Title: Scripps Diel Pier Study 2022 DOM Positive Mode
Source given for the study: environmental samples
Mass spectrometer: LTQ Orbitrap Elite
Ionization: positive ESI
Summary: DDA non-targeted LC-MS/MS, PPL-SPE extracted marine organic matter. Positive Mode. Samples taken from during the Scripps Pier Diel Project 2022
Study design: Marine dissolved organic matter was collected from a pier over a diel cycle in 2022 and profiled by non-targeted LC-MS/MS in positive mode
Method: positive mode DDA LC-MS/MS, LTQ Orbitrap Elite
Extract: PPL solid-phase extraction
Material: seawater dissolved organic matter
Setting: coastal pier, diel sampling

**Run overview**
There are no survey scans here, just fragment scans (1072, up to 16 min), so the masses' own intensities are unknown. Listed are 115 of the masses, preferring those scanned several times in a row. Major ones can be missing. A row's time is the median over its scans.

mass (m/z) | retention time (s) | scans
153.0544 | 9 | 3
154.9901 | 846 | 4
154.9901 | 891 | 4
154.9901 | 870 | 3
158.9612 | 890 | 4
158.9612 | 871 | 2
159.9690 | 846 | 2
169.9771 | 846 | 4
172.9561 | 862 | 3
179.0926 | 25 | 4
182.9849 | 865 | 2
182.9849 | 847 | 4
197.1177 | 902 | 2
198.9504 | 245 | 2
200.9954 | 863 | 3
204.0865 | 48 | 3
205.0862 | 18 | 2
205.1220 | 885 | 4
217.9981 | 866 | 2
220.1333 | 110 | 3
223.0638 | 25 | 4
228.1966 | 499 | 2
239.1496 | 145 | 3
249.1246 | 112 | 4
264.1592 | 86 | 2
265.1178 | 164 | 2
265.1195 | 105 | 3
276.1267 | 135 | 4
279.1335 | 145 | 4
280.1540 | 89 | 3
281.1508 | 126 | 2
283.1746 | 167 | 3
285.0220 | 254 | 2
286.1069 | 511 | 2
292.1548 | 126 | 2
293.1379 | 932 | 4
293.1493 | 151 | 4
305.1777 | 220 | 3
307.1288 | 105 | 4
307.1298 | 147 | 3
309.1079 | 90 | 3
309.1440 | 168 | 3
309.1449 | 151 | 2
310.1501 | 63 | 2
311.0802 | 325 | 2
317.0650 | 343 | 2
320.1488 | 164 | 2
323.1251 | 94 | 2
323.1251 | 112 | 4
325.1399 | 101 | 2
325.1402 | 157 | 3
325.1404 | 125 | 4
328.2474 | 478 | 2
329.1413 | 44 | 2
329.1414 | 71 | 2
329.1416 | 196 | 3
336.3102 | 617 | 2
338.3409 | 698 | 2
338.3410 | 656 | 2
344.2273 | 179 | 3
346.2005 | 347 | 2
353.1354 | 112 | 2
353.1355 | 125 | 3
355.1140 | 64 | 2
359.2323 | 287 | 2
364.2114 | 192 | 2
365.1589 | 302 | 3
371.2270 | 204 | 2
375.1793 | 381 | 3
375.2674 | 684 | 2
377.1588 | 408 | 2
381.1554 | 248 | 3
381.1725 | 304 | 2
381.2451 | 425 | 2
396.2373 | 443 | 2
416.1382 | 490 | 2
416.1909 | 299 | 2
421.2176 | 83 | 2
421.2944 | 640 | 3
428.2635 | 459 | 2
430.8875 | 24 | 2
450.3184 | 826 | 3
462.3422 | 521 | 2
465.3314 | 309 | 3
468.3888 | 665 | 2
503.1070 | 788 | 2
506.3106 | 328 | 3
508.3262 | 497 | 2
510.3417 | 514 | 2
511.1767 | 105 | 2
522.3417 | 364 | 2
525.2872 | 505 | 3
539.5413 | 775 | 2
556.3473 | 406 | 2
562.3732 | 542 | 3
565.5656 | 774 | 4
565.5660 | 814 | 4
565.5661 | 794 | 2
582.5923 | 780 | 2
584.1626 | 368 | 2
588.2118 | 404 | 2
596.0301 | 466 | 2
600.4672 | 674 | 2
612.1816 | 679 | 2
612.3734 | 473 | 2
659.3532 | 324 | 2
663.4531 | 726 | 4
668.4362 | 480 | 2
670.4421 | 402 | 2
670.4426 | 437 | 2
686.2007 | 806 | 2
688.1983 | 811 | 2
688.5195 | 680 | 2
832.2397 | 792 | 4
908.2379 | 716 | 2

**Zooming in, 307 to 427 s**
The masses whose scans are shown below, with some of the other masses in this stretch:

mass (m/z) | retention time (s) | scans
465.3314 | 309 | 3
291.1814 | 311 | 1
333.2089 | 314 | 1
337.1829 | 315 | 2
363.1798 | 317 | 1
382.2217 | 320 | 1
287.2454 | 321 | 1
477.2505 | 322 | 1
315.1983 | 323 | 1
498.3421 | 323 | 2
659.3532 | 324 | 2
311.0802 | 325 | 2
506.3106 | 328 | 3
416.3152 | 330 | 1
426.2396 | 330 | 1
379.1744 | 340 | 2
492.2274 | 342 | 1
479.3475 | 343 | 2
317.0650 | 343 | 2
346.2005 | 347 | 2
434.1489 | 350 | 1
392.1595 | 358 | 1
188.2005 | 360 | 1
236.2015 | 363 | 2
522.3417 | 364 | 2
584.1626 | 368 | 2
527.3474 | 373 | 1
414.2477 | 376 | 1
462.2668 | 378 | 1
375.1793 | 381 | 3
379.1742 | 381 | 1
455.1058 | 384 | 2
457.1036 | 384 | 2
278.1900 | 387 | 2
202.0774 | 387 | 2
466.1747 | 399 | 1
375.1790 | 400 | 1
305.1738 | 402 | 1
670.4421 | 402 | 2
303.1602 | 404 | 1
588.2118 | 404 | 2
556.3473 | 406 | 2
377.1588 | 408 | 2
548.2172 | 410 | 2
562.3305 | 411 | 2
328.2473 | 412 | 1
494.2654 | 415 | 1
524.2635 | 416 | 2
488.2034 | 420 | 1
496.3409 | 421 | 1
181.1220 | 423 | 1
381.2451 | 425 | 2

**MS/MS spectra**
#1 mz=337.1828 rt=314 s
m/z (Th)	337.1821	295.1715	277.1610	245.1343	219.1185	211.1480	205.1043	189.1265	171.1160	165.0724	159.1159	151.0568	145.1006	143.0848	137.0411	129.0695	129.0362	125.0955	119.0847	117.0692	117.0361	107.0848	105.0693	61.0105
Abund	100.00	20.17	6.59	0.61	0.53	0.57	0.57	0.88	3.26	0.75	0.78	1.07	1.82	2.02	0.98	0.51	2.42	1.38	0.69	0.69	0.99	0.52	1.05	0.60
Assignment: Tentative composition C19H29O3S+. Confidence 0.82.
Annotated peaks:
  105.0693: C8H9+
  117.0361: C5H9OS+
  125.0955: C8H13O+
  129.0362: C6H9OS+
  137.0411: C8H9S+
  143.0848: C11H11+
  145.1006: C11H13+
  151.0568: C9H11S+
  171.1160: C13H15+
  189.1265: C13H17O+
  277.1610: C17H25OS+
  295.1715: C17H27O2S+
  337.1821: C19H29O3S+ precursor

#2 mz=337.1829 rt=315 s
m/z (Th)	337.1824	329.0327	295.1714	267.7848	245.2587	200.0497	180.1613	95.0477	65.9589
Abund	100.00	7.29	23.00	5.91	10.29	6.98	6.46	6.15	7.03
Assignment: Tentative composition C19H29O3S+. A better scan would help confirm this.

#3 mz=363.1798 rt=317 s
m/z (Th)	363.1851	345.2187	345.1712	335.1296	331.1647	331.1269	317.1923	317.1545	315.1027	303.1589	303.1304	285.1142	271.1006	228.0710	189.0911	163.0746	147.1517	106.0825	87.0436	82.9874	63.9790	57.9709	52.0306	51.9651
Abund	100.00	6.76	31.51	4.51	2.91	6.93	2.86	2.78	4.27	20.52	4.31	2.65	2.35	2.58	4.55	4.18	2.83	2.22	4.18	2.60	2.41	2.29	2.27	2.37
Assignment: Mass differences fit C2H4O2 to 303.1589. Fragments with one fitting formula: 87.0436 C4H7O2+. No formula scored well. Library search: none.

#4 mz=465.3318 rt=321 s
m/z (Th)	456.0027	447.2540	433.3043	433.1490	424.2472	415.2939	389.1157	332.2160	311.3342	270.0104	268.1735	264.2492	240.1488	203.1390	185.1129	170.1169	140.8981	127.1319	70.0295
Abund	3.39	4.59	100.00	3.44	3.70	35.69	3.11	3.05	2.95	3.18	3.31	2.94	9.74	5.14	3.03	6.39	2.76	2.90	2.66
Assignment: Mass differences fit CH4O to 433.3043. Fragments with one fitting formula: 170.1169 C9H16NO2+. Ranked ion formulas (unconfirmed): C26H45N2O5+ 0.30. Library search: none.

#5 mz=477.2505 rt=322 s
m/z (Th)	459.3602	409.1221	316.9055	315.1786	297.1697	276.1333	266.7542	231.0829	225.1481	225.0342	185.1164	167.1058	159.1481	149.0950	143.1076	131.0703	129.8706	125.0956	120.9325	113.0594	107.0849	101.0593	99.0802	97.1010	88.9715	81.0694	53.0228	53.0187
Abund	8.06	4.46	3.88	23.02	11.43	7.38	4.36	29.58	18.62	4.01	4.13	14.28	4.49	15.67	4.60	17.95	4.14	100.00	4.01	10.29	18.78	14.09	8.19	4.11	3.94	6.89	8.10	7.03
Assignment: Fragments with one fitting formula: 131.0703 C6H11O3+, 125.0956 C8H13O+, 113.0594 C6H9O2+, 107.0849 C8H11+, 101.0593 C5H9O2+, 99.0802 C6H11O+, 81.0694 C6H9+. No formula scored well. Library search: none.

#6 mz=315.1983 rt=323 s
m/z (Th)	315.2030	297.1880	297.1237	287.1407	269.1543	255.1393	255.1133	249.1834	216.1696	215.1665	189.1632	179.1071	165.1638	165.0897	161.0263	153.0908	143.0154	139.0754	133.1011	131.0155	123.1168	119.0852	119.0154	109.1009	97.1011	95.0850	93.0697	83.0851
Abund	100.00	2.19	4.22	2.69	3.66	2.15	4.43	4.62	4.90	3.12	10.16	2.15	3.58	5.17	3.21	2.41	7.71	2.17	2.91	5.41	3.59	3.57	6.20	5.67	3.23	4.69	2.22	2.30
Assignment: Mass differences fit H2O to 297.1880. Fragments with one fitting formula: 165.1638 C12H21+, 153.0908 C9H13O2+, 139.0754 C8H11O2+, 123.1168 C9H15+, 109.1009 C8H13+, 97.1011 C7H13+, 95.0850 C7H11+, 93.0697 C7H9+, 83.0851 C6H11+. Ranked ion formulas (unconfirmed): C17H31O3S+ 0.35. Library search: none.

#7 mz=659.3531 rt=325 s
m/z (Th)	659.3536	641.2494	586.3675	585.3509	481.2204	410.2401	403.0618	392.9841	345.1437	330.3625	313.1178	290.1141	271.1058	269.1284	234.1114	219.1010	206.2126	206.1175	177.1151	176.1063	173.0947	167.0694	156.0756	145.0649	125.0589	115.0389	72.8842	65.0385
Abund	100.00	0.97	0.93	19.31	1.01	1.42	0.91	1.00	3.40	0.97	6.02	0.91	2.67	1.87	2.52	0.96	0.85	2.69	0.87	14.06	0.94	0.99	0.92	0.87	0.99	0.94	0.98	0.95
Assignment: Mass differences fit C2H2O3 to 585.3509. Ranked ion formulas (unconfirmed): C35H51N2O10+ 0.16. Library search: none.

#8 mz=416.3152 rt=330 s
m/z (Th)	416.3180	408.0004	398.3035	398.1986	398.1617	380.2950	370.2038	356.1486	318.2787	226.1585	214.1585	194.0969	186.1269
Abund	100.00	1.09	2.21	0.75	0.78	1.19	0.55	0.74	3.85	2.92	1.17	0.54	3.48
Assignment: Mass differences fit H2O to 398.3035. Ranked ion formulas (unconfirmed): C26H42NO3+ 0.96. Assuming C26H42NO3+: assigned ions: 398.3035 C26H40NO2+, 318.2787 C21H36NO+, 226.1585 C16H20N+, 214.1585 C15H20N+, 186.1269 C13H16N+. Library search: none.

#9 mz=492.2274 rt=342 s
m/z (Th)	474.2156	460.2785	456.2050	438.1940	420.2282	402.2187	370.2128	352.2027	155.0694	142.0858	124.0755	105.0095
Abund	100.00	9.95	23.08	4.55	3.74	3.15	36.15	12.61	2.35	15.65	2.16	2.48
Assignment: Mass differences fit H2O to 474.2156, 2 H2O to 456.2050. Fragments with one fitting formula: 142.0858 C7H12NO2+. No formula scored well. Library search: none.

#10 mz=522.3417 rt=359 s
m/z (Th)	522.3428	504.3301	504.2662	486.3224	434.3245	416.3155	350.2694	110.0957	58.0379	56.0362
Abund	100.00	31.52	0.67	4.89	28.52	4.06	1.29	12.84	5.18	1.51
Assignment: Tentative composition C29H48NO7+. Confidence 0.70.
Annotated peaks:
  110.0957: C7H12N+
  416.3155: C26H42NO3+
  434.3245: C26H44NO4+
  504.3301: C29H46NO6+
  522.3428: C29H48NO7+ precursor

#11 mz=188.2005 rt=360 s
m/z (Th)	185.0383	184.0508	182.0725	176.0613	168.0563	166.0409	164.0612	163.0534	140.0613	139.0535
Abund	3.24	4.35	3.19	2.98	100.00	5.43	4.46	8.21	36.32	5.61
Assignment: Composition C11H26NO+; not identified further. A better scan would help confirm this.

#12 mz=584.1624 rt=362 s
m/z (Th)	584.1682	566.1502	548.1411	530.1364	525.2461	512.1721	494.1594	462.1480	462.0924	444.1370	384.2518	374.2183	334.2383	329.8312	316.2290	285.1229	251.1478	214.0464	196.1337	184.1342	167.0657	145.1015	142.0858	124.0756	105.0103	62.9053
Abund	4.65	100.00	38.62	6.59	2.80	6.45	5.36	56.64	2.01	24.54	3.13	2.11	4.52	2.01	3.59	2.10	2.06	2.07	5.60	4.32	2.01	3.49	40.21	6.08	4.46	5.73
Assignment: Mass differences fit H2O to 566.1502, 2 H2O to 548.1411. Fragments with one fitting formula: 142.0858 C7H12NO2+, 124.0756 C7H10NO+. No formula scored well. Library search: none.

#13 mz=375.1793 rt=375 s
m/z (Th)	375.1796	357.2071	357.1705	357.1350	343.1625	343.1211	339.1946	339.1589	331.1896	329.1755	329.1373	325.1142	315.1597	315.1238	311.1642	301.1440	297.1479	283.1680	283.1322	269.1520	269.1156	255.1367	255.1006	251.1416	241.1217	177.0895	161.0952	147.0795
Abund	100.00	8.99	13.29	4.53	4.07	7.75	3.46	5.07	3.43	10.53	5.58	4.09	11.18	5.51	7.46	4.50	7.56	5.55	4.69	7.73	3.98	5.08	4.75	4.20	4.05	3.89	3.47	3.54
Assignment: C21H27O6+; most likely C21H26O6 as [M+H]+. No structure assigned. A better scan would help confirm this. Confidence 0.88.
Annotated peaks:
  147.0795: C10H11O+
  161.0952: C11H13O+
  177.0895: C11H13O2+
  241.1217: C16H17O2+
  251.1416: C18H19O+
  255.1006: C16H15O3+
  255.1367: C17H19O2+
  269.1156: C17H17O3+
  269.1520: C18H21O2+
  283.1322: C18H19O3+
  283.1680: C19H23O2+
  297.1479: C19H21O3+
  311.1642: C20H23O3+
  329.1373: C19H21O5+
  331.1896: C20H27O4+
  339.1589: C21H23O4+
  375.1796: C21H27O6+ precursor

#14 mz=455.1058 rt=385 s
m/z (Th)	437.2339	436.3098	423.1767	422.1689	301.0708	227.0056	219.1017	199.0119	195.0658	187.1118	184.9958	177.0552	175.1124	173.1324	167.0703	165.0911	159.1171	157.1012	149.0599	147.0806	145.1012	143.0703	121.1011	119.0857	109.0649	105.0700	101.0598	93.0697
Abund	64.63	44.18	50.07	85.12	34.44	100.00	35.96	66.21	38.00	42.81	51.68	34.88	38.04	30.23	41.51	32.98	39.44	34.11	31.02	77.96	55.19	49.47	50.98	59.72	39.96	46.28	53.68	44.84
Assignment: Fragments with one fitting formula: 173.1324 C13H17+, 167.0703 C9H11O3+, 157.1012 C12H13+, 145.1012 C11H13+, 143.0703 C7H11O3+, 121.1011 C9H13+, 119.0857 C9H11+, 109.0649 C7H9O+, 105.0700 C8H9+, 101.0598 C5H9O2+, 93.0697 C7H9+. No formula scored well. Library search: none.

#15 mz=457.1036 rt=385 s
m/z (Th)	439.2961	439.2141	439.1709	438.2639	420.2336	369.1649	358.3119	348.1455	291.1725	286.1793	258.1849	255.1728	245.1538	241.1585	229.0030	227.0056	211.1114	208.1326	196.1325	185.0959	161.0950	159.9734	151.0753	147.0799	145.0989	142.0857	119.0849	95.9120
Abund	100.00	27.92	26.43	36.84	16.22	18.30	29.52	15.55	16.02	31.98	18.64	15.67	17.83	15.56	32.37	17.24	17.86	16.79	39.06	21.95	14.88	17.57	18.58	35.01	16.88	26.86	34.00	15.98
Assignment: Fragments with one fitting formula: 151.0753 C9H11O2+, 142.0857 C7H12NO2+, 119.0849 C9H11+. No formula scored well. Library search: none.

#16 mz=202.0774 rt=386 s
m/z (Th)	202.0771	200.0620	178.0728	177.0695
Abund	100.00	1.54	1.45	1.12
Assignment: Likely calcium adduct ion: CaC10H14N2+. Confidence 0.77.

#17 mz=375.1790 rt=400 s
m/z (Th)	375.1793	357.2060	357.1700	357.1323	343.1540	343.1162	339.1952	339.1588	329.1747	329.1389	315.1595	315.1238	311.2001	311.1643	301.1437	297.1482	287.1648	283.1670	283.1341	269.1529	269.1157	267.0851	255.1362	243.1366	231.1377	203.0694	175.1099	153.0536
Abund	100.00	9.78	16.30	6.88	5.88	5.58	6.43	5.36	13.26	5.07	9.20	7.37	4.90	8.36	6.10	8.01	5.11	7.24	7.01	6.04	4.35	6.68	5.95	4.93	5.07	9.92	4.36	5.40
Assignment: C21H27O6+; most likely C21H26O6 as [M+H]+. No structure assigned. Confidence 0.72.
Annotated peaks:
  153.0536: C8H9O3+
  203.0694: C12H11O3+
  231.1377: C15H19O2+
  243.1366: C16H19O2+
  255.1362: C17H19O2+
  267.0851: C13H15O6+
  269.1157: C17H17O3+
  269.1529: C18H21O2+
  283.1670: C19H23O2+
  297.1482: C19H21O3+
  329.1747: C20H25O4+
  339.1588: C21H23O4+
  343.1540: C20H23O5+
  375.1793: C21H27O6+ precursor

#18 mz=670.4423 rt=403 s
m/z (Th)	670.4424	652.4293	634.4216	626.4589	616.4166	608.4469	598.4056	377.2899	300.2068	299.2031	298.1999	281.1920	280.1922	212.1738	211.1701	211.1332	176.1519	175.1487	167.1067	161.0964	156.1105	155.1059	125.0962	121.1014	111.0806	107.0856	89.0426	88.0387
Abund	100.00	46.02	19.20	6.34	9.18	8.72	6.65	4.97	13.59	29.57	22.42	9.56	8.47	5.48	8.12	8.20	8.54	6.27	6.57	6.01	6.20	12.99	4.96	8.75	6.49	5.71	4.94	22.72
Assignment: Tentative composition C36H62NO10+. What was isolated is the M+2 isotope of that ion.

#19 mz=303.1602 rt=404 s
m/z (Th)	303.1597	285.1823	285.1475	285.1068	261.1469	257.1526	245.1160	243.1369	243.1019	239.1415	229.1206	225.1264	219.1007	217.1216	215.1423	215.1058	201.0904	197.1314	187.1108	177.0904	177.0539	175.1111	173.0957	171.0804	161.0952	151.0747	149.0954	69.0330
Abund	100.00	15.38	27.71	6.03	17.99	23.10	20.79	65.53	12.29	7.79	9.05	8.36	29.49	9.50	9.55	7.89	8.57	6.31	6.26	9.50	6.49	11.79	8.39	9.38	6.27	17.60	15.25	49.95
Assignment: Fragments with one fitting formula: 149.0954 C10H13O+, 69.0330 C4H5O+. No formula scored well. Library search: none. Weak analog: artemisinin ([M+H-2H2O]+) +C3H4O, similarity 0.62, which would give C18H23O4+.

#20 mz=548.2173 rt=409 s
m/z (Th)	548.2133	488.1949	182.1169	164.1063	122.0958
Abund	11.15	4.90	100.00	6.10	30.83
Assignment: Ranked ion formulas (unconfirmed): C20H38NO16+ 0.77; C24H40NO9P2+ 0.12. Assuming C20H38NO16+: peaks explained: 488.1949 C18H34NO14+, 182.1169 C10H16NO2+, 164.1063 C10H14NO+, 122.0958 C8H12N+. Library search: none.

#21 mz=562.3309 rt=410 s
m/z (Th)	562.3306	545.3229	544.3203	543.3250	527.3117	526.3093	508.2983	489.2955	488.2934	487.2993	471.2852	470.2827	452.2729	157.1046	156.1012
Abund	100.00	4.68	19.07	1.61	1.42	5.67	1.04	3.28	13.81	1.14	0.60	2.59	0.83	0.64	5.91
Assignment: Mass differences fit H2O to 544.3203, 2 H2O to 526.3093. Fragments with one fitting formula: 156.1012 C8H14NO2+. No formula scored well. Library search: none.

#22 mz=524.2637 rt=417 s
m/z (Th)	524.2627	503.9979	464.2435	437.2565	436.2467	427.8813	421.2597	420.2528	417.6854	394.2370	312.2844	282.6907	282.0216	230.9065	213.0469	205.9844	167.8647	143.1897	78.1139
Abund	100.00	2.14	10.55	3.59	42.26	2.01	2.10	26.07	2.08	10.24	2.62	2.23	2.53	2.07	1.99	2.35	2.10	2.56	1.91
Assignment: Tentative composition C30H38NO7+. A better scan would help confirm this. Confidence 0.79.
Annotated peaks:
  394.2370: C25H32NO3+
  420.2528: C27H34NO3+
  436.2467: C27H34NO4+
  524.2627: C30H38NO7+ precursor

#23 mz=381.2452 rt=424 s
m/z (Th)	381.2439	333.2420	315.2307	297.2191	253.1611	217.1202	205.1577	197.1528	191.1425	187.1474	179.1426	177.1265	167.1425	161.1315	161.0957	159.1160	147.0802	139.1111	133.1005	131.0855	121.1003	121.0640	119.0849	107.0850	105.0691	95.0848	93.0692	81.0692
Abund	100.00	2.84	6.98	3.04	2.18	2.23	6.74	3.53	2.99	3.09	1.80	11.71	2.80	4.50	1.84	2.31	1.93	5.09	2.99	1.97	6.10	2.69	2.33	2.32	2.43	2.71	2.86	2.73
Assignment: Mass differences fit CH4S to 333.2420. Ranked ion formulas (unconfirmed): C22H37O3S+ 0.74. Assuming C22H37O3S+: fragment formulas: 333.2420 C21H33O3+, 315.2307 C21H31O2+, 297.2191 C21H29O+, 253.1611 C15H25OS+, 205.1577 C14H21O+, 197.1528 C12H21O2+, 191.1425 C13H19O+, 187.1474 C14H19+, 179.1426 C12H19O+, 177.1265 C12H17O+, 167.1425 C11H19O+, 161.1315 C12H17+, 161.0957 C11H13O+, 159.1160 C12H15+, 147.0802 C10H11O+, 139.1111 C9H15O+, 133.1005 C10H13+, 131.0855 C10H11+, 121.1003 C9H13+, 121.0640 C8H9O+, 119.0849 C9H11+, 107.0850 C8H11+, 105.0691 C8H9+, 95.0848 C7H11+, 93.0692 C7H9+, 81.0692 C6H9+. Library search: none.

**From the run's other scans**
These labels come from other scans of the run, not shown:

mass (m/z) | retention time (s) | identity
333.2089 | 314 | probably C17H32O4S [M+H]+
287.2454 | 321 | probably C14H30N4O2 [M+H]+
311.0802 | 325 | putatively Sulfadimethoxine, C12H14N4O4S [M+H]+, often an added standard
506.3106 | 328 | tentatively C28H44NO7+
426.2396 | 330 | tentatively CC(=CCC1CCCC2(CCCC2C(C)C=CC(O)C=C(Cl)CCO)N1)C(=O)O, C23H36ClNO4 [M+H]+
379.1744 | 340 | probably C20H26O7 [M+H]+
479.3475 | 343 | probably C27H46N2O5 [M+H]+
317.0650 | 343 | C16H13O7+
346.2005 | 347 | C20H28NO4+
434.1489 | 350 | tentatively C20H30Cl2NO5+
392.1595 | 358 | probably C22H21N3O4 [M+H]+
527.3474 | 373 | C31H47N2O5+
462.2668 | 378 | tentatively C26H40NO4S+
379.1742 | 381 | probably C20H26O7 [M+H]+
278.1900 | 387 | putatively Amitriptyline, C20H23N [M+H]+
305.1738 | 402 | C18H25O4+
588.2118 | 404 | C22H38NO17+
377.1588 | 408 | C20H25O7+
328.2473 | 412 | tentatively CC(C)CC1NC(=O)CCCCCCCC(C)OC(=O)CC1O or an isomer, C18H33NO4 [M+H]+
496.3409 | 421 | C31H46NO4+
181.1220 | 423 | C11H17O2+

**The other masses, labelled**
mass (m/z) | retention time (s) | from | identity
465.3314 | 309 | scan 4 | unassigned
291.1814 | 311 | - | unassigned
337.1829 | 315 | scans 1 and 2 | tentatively C19H29O3S+
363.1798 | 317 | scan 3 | unassigned
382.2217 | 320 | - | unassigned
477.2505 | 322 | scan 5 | unassigned
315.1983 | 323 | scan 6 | unassigned
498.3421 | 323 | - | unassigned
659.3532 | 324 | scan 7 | unassigned
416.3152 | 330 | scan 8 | unassigned
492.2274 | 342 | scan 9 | unassigned
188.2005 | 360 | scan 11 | probably C11H26NO+
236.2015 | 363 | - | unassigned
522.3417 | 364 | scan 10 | tentatively C29H48NO7+
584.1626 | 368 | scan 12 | unassigned
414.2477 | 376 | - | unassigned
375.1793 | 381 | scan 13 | probably C21H26O6 [M+H]+
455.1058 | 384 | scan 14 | unassigned
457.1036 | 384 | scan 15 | unassigned
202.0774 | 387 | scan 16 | probably a calcium adduct ion
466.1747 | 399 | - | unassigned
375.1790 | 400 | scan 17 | probably C21H26O6 [M+H]+
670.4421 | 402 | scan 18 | perhaps an isotope peak of C36H62NO10+
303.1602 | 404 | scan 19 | unassigned
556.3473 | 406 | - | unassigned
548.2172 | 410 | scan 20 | unassigned
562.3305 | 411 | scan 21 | unassigned
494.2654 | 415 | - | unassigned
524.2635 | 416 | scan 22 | tentatively C30H38NO7+
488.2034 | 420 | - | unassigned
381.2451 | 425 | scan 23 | unassigned